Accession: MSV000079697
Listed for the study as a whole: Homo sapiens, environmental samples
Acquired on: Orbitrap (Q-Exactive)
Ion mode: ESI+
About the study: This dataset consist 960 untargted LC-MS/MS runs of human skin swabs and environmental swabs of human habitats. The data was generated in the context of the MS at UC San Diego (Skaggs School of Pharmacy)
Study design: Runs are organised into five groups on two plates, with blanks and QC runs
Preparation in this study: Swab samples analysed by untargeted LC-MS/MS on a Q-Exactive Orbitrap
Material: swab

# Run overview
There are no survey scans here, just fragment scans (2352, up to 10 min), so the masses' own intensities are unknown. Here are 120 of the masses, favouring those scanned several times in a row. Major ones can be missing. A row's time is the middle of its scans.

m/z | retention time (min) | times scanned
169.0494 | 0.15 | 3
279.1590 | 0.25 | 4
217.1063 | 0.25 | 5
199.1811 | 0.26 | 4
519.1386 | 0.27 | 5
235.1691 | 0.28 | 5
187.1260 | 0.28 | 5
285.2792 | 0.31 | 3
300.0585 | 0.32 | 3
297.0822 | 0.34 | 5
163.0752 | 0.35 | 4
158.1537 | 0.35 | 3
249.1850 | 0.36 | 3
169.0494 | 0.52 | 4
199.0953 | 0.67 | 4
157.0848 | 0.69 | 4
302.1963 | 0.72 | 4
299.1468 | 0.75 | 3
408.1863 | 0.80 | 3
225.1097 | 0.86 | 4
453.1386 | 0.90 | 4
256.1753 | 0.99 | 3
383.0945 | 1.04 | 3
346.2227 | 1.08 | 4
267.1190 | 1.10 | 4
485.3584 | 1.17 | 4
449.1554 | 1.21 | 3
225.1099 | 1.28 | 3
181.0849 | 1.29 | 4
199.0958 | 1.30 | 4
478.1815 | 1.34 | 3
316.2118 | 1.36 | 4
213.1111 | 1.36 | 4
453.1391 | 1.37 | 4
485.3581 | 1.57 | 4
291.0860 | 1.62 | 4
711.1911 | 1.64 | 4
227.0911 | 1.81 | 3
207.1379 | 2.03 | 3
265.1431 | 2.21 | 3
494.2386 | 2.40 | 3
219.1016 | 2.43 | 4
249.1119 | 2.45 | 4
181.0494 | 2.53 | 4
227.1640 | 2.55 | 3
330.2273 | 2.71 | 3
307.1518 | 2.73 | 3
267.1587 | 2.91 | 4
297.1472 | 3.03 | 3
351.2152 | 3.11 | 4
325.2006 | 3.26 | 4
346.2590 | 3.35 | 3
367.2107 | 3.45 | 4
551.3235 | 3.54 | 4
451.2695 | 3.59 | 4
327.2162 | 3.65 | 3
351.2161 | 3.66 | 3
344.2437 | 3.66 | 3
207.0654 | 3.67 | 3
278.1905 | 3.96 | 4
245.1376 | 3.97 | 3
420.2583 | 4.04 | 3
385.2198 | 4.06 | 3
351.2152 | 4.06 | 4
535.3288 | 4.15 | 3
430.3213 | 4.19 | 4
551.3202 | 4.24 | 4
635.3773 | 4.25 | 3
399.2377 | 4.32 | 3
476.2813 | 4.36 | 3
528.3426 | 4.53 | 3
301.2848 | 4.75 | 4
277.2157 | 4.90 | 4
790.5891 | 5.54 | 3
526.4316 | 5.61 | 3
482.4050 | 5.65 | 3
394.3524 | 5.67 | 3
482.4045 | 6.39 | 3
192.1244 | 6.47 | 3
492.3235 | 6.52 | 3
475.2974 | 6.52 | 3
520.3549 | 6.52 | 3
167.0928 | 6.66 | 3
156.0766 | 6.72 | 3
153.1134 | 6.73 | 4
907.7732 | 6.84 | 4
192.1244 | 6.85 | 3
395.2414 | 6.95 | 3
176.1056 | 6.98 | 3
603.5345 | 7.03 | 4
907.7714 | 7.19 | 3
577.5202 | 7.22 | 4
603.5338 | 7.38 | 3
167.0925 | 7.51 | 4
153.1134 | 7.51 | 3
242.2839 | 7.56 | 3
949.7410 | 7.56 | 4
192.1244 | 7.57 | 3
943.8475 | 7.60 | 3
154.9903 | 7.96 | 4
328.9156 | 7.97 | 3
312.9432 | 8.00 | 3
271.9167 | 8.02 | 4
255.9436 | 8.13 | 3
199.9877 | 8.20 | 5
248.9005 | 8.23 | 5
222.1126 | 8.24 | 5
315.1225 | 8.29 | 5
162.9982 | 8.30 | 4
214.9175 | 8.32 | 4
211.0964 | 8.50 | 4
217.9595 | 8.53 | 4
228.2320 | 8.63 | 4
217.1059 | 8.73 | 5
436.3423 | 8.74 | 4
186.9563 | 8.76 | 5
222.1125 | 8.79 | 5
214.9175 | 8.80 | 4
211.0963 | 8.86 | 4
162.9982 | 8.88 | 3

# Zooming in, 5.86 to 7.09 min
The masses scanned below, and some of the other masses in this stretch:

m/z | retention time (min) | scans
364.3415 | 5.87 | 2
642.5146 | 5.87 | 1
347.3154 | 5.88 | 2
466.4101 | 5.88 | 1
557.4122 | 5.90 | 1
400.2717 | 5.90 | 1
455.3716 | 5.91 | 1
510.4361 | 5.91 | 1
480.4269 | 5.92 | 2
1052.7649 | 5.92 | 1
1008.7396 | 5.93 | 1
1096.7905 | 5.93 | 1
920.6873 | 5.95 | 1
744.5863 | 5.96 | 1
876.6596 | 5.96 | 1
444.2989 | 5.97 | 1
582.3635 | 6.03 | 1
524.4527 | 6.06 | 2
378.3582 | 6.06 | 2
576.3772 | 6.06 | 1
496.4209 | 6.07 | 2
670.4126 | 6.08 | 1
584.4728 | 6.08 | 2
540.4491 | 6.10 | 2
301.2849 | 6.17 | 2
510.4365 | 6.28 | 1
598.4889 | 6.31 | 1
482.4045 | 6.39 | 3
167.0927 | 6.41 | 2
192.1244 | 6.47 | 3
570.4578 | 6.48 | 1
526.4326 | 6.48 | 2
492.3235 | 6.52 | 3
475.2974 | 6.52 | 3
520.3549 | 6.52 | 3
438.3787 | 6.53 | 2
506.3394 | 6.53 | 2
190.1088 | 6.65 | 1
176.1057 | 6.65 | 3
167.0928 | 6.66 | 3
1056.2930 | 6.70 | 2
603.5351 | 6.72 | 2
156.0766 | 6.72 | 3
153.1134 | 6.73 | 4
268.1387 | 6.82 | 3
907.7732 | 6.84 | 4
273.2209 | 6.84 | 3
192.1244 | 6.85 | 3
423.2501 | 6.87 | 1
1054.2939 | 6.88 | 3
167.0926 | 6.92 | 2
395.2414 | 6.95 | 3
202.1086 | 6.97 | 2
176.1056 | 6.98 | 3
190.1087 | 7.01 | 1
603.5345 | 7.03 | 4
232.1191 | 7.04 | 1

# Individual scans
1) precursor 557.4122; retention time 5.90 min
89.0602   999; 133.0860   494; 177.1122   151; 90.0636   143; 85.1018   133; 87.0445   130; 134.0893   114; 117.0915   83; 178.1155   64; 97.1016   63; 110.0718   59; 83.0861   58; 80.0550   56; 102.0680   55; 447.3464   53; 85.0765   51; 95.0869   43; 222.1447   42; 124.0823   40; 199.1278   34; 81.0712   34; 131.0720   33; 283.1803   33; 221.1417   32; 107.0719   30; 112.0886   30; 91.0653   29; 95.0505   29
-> Fragments with one fitting formula: 133.0860 C6H13O3+, 117.0915 C6H13O2+, 97.1016 C7H13+, 89.0602 C4H9O2+, 87.0445 C4H7O2+, 85.1018 C6H13+, 85.0765 C4H9N2+, 83.0861 C6H11+. No confident formula. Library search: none.

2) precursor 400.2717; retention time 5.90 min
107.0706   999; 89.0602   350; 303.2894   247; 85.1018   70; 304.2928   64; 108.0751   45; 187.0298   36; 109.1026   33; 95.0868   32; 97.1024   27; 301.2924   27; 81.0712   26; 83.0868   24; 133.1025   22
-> Tentatively 2-(2-tetradecoxyethoxy)ethyl hydrogen sulfate, CCCCCCCCCCCCCCOCCOCCOS(=O)(=O)O or a related isomer (C18H38O6S, [M+NH4]+). Estimated probability 0.61. Likely class: Organic sulfuric acids and derivatives.
Assigned peaks:
- 303.2894 C18H39O3+
- 107.0706 C4H11O3+
- 89.0602 C4H9O2+
- 85.1018 C6H13+

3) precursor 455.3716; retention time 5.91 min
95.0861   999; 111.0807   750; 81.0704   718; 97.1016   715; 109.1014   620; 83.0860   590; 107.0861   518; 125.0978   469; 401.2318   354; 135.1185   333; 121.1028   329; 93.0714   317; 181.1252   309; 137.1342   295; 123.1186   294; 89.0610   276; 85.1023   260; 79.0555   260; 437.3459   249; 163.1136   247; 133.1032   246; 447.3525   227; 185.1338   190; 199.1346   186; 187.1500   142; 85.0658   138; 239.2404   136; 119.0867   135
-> Ion formula probably C27H51O5+. This ion alone may not settle the call.

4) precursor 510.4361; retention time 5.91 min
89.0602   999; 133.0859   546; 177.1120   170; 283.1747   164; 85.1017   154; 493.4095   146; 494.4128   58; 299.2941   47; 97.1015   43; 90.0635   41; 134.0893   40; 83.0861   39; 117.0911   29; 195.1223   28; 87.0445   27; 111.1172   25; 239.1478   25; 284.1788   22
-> Tentatively CCCCCCCCCCCCCCCOCCOCCOCCOCCOCCOCCO or a related isomer (C27H56O7, [M+NH4]+). Estimated probability 0.51. Likely class: Organooxygen compounds.
Assigned peaks:
- 493.4095 C27H57O7+
- 283.1747 C12H27O7+
- 97.1015 C7H13+
- 85.1017 C6H13+

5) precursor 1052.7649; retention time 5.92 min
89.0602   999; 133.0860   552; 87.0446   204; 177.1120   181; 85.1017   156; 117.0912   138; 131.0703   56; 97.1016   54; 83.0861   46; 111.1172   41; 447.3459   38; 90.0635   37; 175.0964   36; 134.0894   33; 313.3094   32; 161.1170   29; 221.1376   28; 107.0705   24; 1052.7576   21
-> Tentatively CCCCCCCCCCCCCCCCOCCOCCOCCOCCOCCOCCOCCOCCOCCOCCOCCOCCOCCOCCOCCOCCOCCOCCO or a related isomer (C52H106O19, [M+NH4]+). Estimated probability 0.68. Likely class: Organooxygen compounds.
Assigned peaks:
- 1052.7576 precursor
- 177.1120 C8H17O4+
- 133.0860 C6H13O3+
- 131.0703 C6H11O3+
- 117.0912 C6H13O2+
- 111.1172 C8H15+
- 97.1016 C7H13+
- 89.0602 C4H9O2+
- 87.0446 C4H7O2+
- 85.1017 C6H13+
- 83.0861 C6H11+

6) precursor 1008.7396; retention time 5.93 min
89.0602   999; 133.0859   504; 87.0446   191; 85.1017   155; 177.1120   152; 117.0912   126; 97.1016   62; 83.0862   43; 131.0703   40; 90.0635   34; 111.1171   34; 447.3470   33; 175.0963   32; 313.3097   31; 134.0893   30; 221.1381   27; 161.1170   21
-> Tentatively CCCCCCCCCCCCCCCCOCCOCCOCCOCCOCCOCCOCCOCCOCCOCCOCCOCCOCCOCCOCCOCCOCCO or a related isomer (C50H102O18, [M+NH4]+). Estimated probability 0.56.
Assigned peaks:
- 177.1120 C8H17O4+
- 133.0859 C6H13O3+
- 131.0703 C6H11O3+
- 117.0912 C6H13O2+
- 97.1016 C7H13+
- 89.0602 C4H9O2+
- 87.0446 C4H7O2+
- 85.1017 C6H13+
- 83.0862 C6H11+

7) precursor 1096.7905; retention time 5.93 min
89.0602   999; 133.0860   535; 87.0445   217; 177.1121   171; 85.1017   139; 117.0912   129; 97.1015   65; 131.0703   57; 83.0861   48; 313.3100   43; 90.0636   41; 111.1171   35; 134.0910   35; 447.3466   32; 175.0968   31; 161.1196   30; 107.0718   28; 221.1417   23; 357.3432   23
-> Tentatively CCCCCCCCCCCCCCCCOCCOCCOCCOCCOCCOCCOCCOCCOCCOCCOCCOCCOCCOCCOCCOCCOCCOCCOCCO or a related isomer (C54H110O20, [M+NH4]+). Estimated probability 0.51.
Assigned peaks:
- 313.3100 C20H41O2+
- 177.1121 C8H17O4+
- 133.0860 C6H13O3+
- 131.0703 C6H11O3+
- 117.0912 C6H13O2+
- 97.1015 C7H13+
- 89.0602 C4H9O2+
- 87.0445 C4H7O2+
- 85.1017 C6H13+
- 83.0861 C6H11+
Ranked candidates for C54H110O20 [M+NH4]+:
- CCCCCCCCCCCCCCCCOCCOCCOCCOCCOCCOCCOCCOCCOCCOCCOCCOCCOCCOCCOCCOCCOCCOCCOCCO: 36%
- none of these: 64%

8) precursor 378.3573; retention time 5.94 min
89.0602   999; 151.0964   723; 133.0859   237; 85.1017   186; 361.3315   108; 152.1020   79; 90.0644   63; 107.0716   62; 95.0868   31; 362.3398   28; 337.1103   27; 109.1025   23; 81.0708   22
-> Tentatively 2-[2-(2-pentadecoxyethoxy)ethoxy]ethanol, CCCCCCCCCCCCCCCOCCOCCOCCO or a related isomer (C21H44O4, [M+NH4]+). Estimated probability 0.65. Likely class: Organooxygen compounds.
Assigned peaks:
- 361.3315 C21H45O4+
- 151.0964 C6H15O4+
- 85.1017 C6H13+

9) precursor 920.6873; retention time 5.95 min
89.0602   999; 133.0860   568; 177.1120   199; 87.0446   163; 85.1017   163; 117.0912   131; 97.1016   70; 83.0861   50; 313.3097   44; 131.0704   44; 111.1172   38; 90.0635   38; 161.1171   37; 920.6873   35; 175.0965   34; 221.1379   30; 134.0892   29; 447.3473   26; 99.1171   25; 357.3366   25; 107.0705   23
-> Tentatively CCCCCCCCCCCCCCCCOCCOCCOCCOCCOCCOCCOCCOCCOCCOCCOCCOCCOCCOCCOCCO or a related isomer (C46H94O16, [M+NH4]+). Estimated probability 0.51. Likely class: Organooxygen compounds.
Assigned peaks:
- 920.6873 precursor
- 313.3097 C20H41O2+
- 177.1120 C8H17O4+
- 133.0860 C6H13O3+
- 131.0704 C6H11O3+
- 117.0912 C6H13O2+
- 97.1016 C7H13+
- 89.0602 C4H9O2+
- 87.0446 C4H7O2+
- 85.1017 C6H13+
- 83.0861 C6H11+
Ranked candidates for C46H94O16 [M+NH4]+:
- CCCCCCCCCCCCCCCCOCCOCCOCCOCCOCCOCCOCCOCCOCCOCCOCCOCCOCCOCCOCCO: 37%
- none of these: 63%

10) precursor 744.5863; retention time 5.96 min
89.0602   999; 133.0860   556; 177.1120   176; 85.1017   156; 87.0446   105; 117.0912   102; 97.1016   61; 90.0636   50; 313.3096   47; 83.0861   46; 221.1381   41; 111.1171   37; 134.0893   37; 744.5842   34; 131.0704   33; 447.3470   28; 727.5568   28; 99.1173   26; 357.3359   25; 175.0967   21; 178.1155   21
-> Tentatively CCCCCCCCCCCCCCCCOCCOCCOCCOCCOCCOCCOCCOCCOCCOCCOCCO or a related isomer (C38H78O12, [M+NH4]+). Estimated probability 0.62. Likely class: Organooxygen compounds.
Assigned peaks:
- 744.5842 precursor
- 313.3096 C20H41O2+
- 221.1381 C10H21O5+
- 177.1120 C8H17O4+
- 133.0860 C6H13O3+
- 117.0912 C6H13O2+
- 97.1016 C7H13+
- 89.0602 C4H9O2+
- 87.0446 C4H7O2+
- 85.1017 C6H13+
- 83.0861 C6H11+

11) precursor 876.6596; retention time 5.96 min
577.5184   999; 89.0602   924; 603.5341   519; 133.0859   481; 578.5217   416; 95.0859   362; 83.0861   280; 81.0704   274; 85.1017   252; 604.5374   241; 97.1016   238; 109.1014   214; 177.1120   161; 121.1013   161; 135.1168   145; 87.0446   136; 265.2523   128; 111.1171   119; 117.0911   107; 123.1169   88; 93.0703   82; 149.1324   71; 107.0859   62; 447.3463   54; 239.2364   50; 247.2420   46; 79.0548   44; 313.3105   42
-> Composition C44H94NO15+; not identified further. Estimated probability 0.92. Likely class: Organooxygen compounds. A better scan would help confirm this.
Assigned peaks:
- 447.3463 C28H47O4+
- 313.3105 C20H41O2+
- 265.2523 C18H33O+
- 247.2420 C18H31+
- 239.2364 C16H31O+
- 177.1120 C8H17O4+
- 149.1324 C11H17+
- 135.1168 C10H15+
- 133.0859 C6H13O3+
- 123.1169 C9H15+
- 117.0911 C6H13O2+
- 111.1171 C8H15+
- 109.1014 C8H13+
- 107.0859 C8H11+
- 97.1016 C7H13+
- 95.0859 C7H11+
- 93.0703 C7H9+
- 89.0602 C4H9O2+
- 87.0446 C4H7O2+
- 85.1017 C6H13+
- 83.0861 C6H11+
- 81.0704 C6H9+
- 79.0548 C6H7+

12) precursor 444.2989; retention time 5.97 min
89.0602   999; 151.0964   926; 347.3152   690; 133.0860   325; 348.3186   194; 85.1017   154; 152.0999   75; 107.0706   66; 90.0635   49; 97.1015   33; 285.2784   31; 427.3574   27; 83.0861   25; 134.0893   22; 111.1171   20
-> [M+NH4]+ of C20H42O7S; probably 2-[2-(2-tetradecoxyethoxy)ethoxy]ethyl hydrogen sulfate, CCCCCCCCCCCCCCOCCOCCOCCOS(=O)(=O)O or a near isomer. Estimated probability 0.72. Likely class: Organic sulfuric acids and derivatives.
Assigned peaks:
- 347.3152 C20H43O4+
- 151.0964 C6H15O4+
- 133.0860 C6H13O3+
- 107.0706 C4H11O3+
- 89.0602 C4H9O2+
- 85.1017 C6H13+

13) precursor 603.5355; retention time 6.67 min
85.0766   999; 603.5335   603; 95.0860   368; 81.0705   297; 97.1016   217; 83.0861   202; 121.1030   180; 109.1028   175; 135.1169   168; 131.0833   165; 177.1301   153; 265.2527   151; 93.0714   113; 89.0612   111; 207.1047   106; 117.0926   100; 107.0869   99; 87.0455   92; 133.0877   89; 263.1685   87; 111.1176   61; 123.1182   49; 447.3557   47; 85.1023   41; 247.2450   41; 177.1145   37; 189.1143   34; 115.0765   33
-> Fragments with one fitting formula: 135.1169 C10H15+, 111.1176 C8H15+, 97.1016 C7H13+, 95.0860 C7H11+, 85.0766 C4H9N2+, 83.0861 C6H11+, 81.0705 C6H9+. No confident formula. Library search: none.

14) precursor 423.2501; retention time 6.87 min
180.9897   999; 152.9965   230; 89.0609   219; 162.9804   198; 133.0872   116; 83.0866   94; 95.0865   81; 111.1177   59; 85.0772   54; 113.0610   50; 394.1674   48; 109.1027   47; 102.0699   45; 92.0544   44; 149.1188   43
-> Tentatively dibutyl 2-dibutoxyphosphorylbutanedioate, CCCCOC(=O)CC(C(=O)OCCCC)P(=O)(OCCCC)OCCCC (C20H39O7P, [M+H]+). A better scan would help confirm this. Estimated probability 0.51.
Assigned peaks:
- 180.9897 C4H6O6P+
- 111.1177 C8H15+
- 95.0865 C7H11+
- 83.0866 C6H11+
Ranked candidates for C20H39O7P [M+H]+:
- dibutyl 2-dibutoxyphosphorylbutanedioate, CCCCOC(=O)CC(C(=O)OCCCC)P(=O)(OCCCC)OCCCC: 51%
- none of these: 49%

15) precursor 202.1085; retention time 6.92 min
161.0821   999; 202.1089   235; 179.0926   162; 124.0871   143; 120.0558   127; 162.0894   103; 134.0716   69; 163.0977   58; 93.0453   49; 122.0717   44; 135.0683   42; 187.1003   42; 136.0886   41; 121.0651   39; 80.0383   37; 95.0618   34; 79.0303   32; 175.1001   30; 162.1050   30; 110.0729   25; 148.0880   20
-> Composition C10H12N5+; not identified further. A better scan would help confirm this. Estimated probability 0.98.
Assigned peaks:
- 202.1089 precursor
- 163.0977 C8H11N4+
- 162.0894 C8H10N4+•
- 161.0821 C8H9N4+
- 134.0716 C7H8N3+
- 124.0871 C6H10N3+
- 122.0717 C6H8N3+
- 120.0558 C6H6N3+
- 93.0453 C5H5N2+

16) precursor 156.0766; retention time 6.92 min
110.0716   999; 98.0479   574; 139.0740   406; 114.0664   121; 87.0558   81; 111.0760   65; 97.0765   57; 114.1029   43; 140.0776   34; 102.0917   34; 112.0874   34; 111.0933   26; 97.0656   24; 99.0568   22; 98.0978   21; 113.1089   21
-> [M+H]+ of C6H9N3O2, probably histidine, NC(Cc1c[nH]cn1)C(=O)O. Estimated probability 0.75.
Assigned peaks:
- 139.0740 C6H9N3O+•
- 114.0664 C4H8N3O+
- 110.0716 C5H8N3+ histidine immonium
- 97.0765 C5H9N2+
- 87.0558 C3H7N2O+
Ranked candidates for C6H9N3O2 [M+H]+:
- histidine, NC(Cc1c[nH]cn1)C(=O)O: 75%
- none of these: 25%

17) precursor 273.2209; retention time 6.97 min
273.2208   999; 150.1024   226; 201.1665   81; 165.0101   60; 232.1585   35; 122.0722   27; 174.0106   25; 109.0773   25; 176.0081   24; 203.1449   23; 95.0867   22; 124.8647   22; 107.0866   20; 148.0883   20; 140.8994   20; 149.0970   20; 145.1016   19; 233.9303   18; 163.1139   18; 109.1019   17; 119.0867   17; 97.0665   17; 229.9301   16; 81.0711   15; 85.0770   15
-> Ion formula probably C19H29O+. A better scan would help confirm this.

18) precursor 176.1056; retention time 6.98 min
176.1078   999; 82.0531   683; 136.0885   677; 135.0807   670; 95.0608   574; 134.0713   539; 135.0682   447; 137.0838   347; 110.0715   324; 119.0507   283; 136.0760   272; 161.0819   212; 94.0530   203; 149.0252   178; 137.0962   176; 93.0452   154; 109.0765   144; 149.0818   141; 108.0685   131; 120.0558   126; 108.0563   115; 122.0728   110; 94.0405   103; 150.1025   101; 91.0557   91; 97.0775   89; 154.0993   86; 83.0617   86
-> Fragments with one fitting formula: 137.0962 C9H13O+, 136.0760 C8H10NO+, 134.0713 C7H8N3+, 110.0715 C5H8N3+, 109.0765 C6H9N2+. No confident formula. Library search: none.

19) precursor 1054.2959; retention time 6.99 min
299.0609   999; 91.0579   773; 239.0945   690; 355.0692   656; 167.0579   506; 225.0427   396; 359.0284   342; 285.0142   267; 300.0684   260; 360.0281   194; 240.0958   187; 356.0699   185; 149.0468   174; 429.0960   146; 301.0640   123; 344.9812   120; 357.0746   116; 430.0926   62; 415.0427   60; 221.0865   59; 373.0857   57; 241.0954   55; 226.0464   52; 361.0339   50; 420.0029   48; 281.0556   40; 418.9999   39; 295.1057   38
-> Likely siloxane background ion. Estimated probability 0.95.

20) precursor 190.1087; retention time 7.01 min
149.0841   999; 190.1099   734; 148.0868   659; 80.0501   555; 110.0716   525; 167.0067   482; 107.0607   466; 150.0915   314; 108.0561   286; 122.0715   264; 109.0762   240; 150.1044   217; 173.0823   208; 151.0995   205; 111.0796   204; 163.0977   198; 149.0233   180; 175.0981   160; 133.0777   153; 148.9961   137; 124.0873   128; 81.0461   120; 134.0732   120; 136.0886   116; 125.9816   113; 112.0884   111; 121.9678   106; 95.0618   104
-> Composition C9H12N5+; not identified further. Estimated probability 0.97.
Assigned peaks:
- 190.1099 precursor
- 173.0823 C9H9N4+
- 163.0977 C8H11N4+
- 148.0868 C8H10N3+
- 124.0873 C6H10N3+
- 122.0715 C6H8N3+
- 110.0716 C5H8N3+
- 109.0762 C6H9N2+
- 108.0561 C5H6N3+
- 107.0607 C6H7N2+
- 80.0501 C5H6N+

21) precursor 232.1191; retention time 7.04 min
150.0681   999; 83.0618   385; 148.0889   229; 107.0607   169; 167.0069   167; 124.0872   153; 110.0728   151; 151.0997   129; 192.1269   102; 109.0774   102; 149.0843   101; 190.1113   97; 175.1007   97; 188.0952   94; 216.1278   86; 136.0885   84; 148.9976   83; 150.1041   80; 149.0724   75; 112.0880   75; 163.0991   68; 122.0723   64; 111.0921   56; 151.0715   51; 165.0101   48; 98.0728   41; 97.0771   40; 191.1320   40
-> Ion formula probably C11H14N5O+. This ion alone may not settle the call.

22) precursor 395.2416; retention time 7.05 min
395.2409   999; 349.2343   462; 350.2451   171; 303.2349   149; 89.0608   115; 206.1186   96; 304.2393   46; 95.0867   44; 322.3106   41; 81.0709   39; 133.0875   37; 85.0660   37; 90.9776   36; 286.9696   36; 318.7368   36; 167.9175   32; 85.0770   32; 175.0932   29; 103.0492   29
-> Ion formula probably C20H36NaO6+. A better scan would help confirm this. Estimated probability 0.64.
Assigned peaks:
- 395.2409 precursor
- 349.2343 C19H34NaO4+
- 89.0608 C4H9O2+
- 81.0709 C6H9+

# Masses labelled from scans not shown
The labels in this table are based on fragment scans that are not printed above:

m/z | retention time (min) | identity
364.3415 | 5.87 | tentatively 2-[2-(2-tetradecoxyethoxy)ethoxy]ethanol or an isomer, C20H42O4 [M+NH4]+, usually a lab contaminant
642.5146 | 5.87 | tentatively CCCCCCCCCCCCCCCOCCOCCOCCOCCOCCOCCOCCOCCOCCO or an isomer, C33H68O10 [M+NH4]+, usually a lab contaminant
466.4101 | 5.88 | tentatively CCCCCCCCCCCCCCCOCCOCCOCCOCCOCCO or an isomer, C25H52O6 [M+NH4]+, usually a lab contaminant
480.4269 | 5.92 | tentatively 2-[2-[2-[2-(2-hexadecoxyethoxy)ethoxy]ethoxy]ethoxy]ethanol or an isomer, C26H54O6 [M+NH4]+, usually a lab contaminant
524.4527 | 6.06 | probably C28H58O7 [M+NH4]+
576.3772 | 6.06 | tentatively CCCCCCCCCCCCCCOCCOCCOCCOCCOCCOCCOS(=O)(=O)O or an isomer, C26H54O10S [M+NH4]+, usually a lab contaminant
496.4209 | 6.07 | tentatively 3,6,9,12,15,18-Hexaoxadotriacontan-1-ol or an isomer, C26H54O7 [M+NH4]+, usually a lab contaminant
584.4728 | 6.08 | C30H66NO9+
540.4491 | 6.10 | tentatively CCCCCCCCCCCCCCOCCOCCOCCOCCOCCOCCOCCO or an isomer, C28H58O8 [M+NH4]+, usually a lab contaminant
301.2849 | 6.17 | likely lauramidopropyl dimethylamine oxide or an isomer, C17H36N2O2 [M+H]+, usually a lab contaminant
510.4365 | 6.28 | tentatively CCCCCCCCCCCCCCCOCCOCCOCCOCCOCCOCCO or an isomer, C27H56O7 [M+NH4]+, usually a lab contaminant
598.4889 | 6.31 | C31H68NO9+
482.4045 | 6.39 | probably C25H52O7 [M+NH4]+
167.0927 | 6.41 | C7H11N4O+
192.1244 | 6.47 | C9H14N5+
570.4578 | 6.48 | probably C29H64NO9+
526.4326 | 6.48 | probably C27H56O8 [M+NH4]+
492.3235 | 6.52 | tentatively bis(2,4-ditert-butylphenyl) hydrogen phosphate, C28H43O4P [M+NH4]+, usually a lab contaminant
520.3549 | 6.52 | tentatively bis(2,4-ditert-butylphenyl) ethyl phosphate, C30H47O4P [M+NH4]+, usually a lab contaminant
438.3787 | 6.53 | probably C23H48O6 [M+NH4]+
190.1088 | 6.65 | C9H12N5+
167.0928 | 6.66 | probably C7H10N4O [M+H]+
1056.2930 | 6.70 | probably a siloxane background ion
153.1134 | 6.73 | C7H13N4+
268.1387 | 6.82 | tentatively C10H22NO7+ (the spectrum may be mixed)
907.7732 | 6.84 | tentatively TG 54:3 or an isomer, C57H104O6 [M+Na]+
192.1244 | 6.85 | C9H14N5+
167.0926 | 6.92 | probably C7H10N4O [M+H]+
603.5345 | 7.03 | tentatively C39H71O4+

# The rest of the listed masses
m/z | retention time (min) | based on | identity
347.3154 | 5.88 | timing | probably [M+H]+ of the molecule that gives 364.3415 (tentatively 2-[2-(2-tetradecoxyethoxy)ethoxy]ethanol or an isomer), usually a lab contaminant
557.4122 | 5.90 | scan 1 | unknown
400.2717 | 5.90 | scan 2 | tentatively 2-(2-tetradecoxyethoxy)ethyl hydrogen sulfate or an isomer, C18H38O6S [M+NH4]+, usually a lab contaminant
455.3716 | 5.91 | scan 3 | tentatively C27H51O5+
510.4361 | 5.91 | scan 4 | tentatively CCCCCCCCCCCCCCCOCCOCCOCCOCCOCCOCCO or an isomer, C27H56O7 [M+NH4]+, usually a lab contaminant
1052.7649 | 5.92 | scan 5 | tentatively CCCCCCCCCCCCCCCCOCCOCCOCCOCCOCCOCCOCCOCCOCCOCCOCCOCCOCCOCCOCCOCCOCCOCCO or an isomer, C52H106O19 [M+NH4]+, usually a lab contaminant
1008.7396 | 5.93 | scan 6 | tentatively CCCCCCCCCCCCCCCCOCCOCCOCCOCCOCCOCCOCCOCCOCCOCCOCCOCCOCCOCCOCCOCCOCCO or an isomer, C50H102O18 [M+NH4]+, usually a lab contaminant
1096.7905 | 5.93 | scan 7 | tentatively CCCCCCCCCCCCCCCCOCCOCCOCCOCCOCCOCCOCCOCCOCCOCCOCCOCCOCCOCCOCCOCCOCCOCCOCCO or an isomer, C54H110O20 [M+NH4]+, usually a lab contaminant
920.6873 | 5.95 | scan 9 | tentatively CCCCCCCCCCCCCCCCOCCOCCOCCOCCOCCOCCOCCOCCOCCOCCOCCOCCOCCOCCOCCO or an isomer, C46H94O16 [M+NH4]+, usually a lab contaminant
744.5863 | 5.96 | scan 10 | tentatively CCCCCCCCCCCCCCCCOCCOCCOCCOCCOCCOCCOCCOCCOCCOCCOCCO or an isomer, C38H78O12 [M+NH4]+, usually a lab contaminant
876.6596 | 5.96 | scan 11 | probably C44H94NO15+, in a PEG-type series, so probably a contaminant
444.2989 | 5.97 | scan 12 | likely 2-[2-(2-tetradecoxyethoxy)ethoxy]ethyl hydrogen sulfate or an isomer, C20H42O7S [M+NH4]+, usually a lab contaminant
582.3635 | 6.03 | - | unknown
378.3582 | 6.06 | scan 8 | tentatively 2-[2-(2-pentadecoxyethoxy)ethoxy]ethanol or an isomer, C21H44O4 [M+NH4]+, usually a lab contaminant
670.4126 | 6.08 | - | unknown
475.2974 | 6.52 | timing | probably [M+H]+ of the molecule that gives 492.3235 (C28H43O4P), usually a lab contaminant
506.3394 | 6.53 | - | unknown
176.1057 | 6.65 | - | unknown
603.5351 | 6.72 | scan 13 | unknown
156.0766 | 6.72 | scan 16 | likely histidine, C6H9N3O2 [M+H]+
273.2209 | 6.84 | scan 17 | tentatively C19H29O+
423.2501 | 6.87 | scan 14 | tentatively dibutyl 2-dibutoxyphosphorylbutanedioate, C20H39O7P [M+H]+, usually a lab contaminant
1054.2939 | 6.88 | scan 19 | probably a siloxane background ion
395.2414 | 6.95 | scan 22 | tentatively C20H36NaO6+
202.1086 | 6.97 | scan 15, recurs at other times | probably C10H12N5+ (perhaps background, or a peak's tail)
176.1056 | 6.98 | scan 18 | unknown
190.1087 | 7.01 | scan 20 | C9H12N5+
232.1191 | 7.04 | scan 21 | tentatively C11H14N5O+

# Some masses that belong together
- At 5.87 min, 2 masses probably come from one molecule, tentatively 2-[2-(2-tetradecoxyethoxy)ethoxy]ethanol or an isomer (C20H42O4), usually a lab contaminant: 364.3415 [M+NH4]+ and 347.3154 [M+H]+.
- At 6.52 min, 2 masses probably come from one molecule, tentatively bis(2,4-ditert-butylphenyl) hydrogen phosphate (C28H43O4P), usually a lab contaminant: 492.3235 [M+NH4]+ and 475.2974 [M+H]+.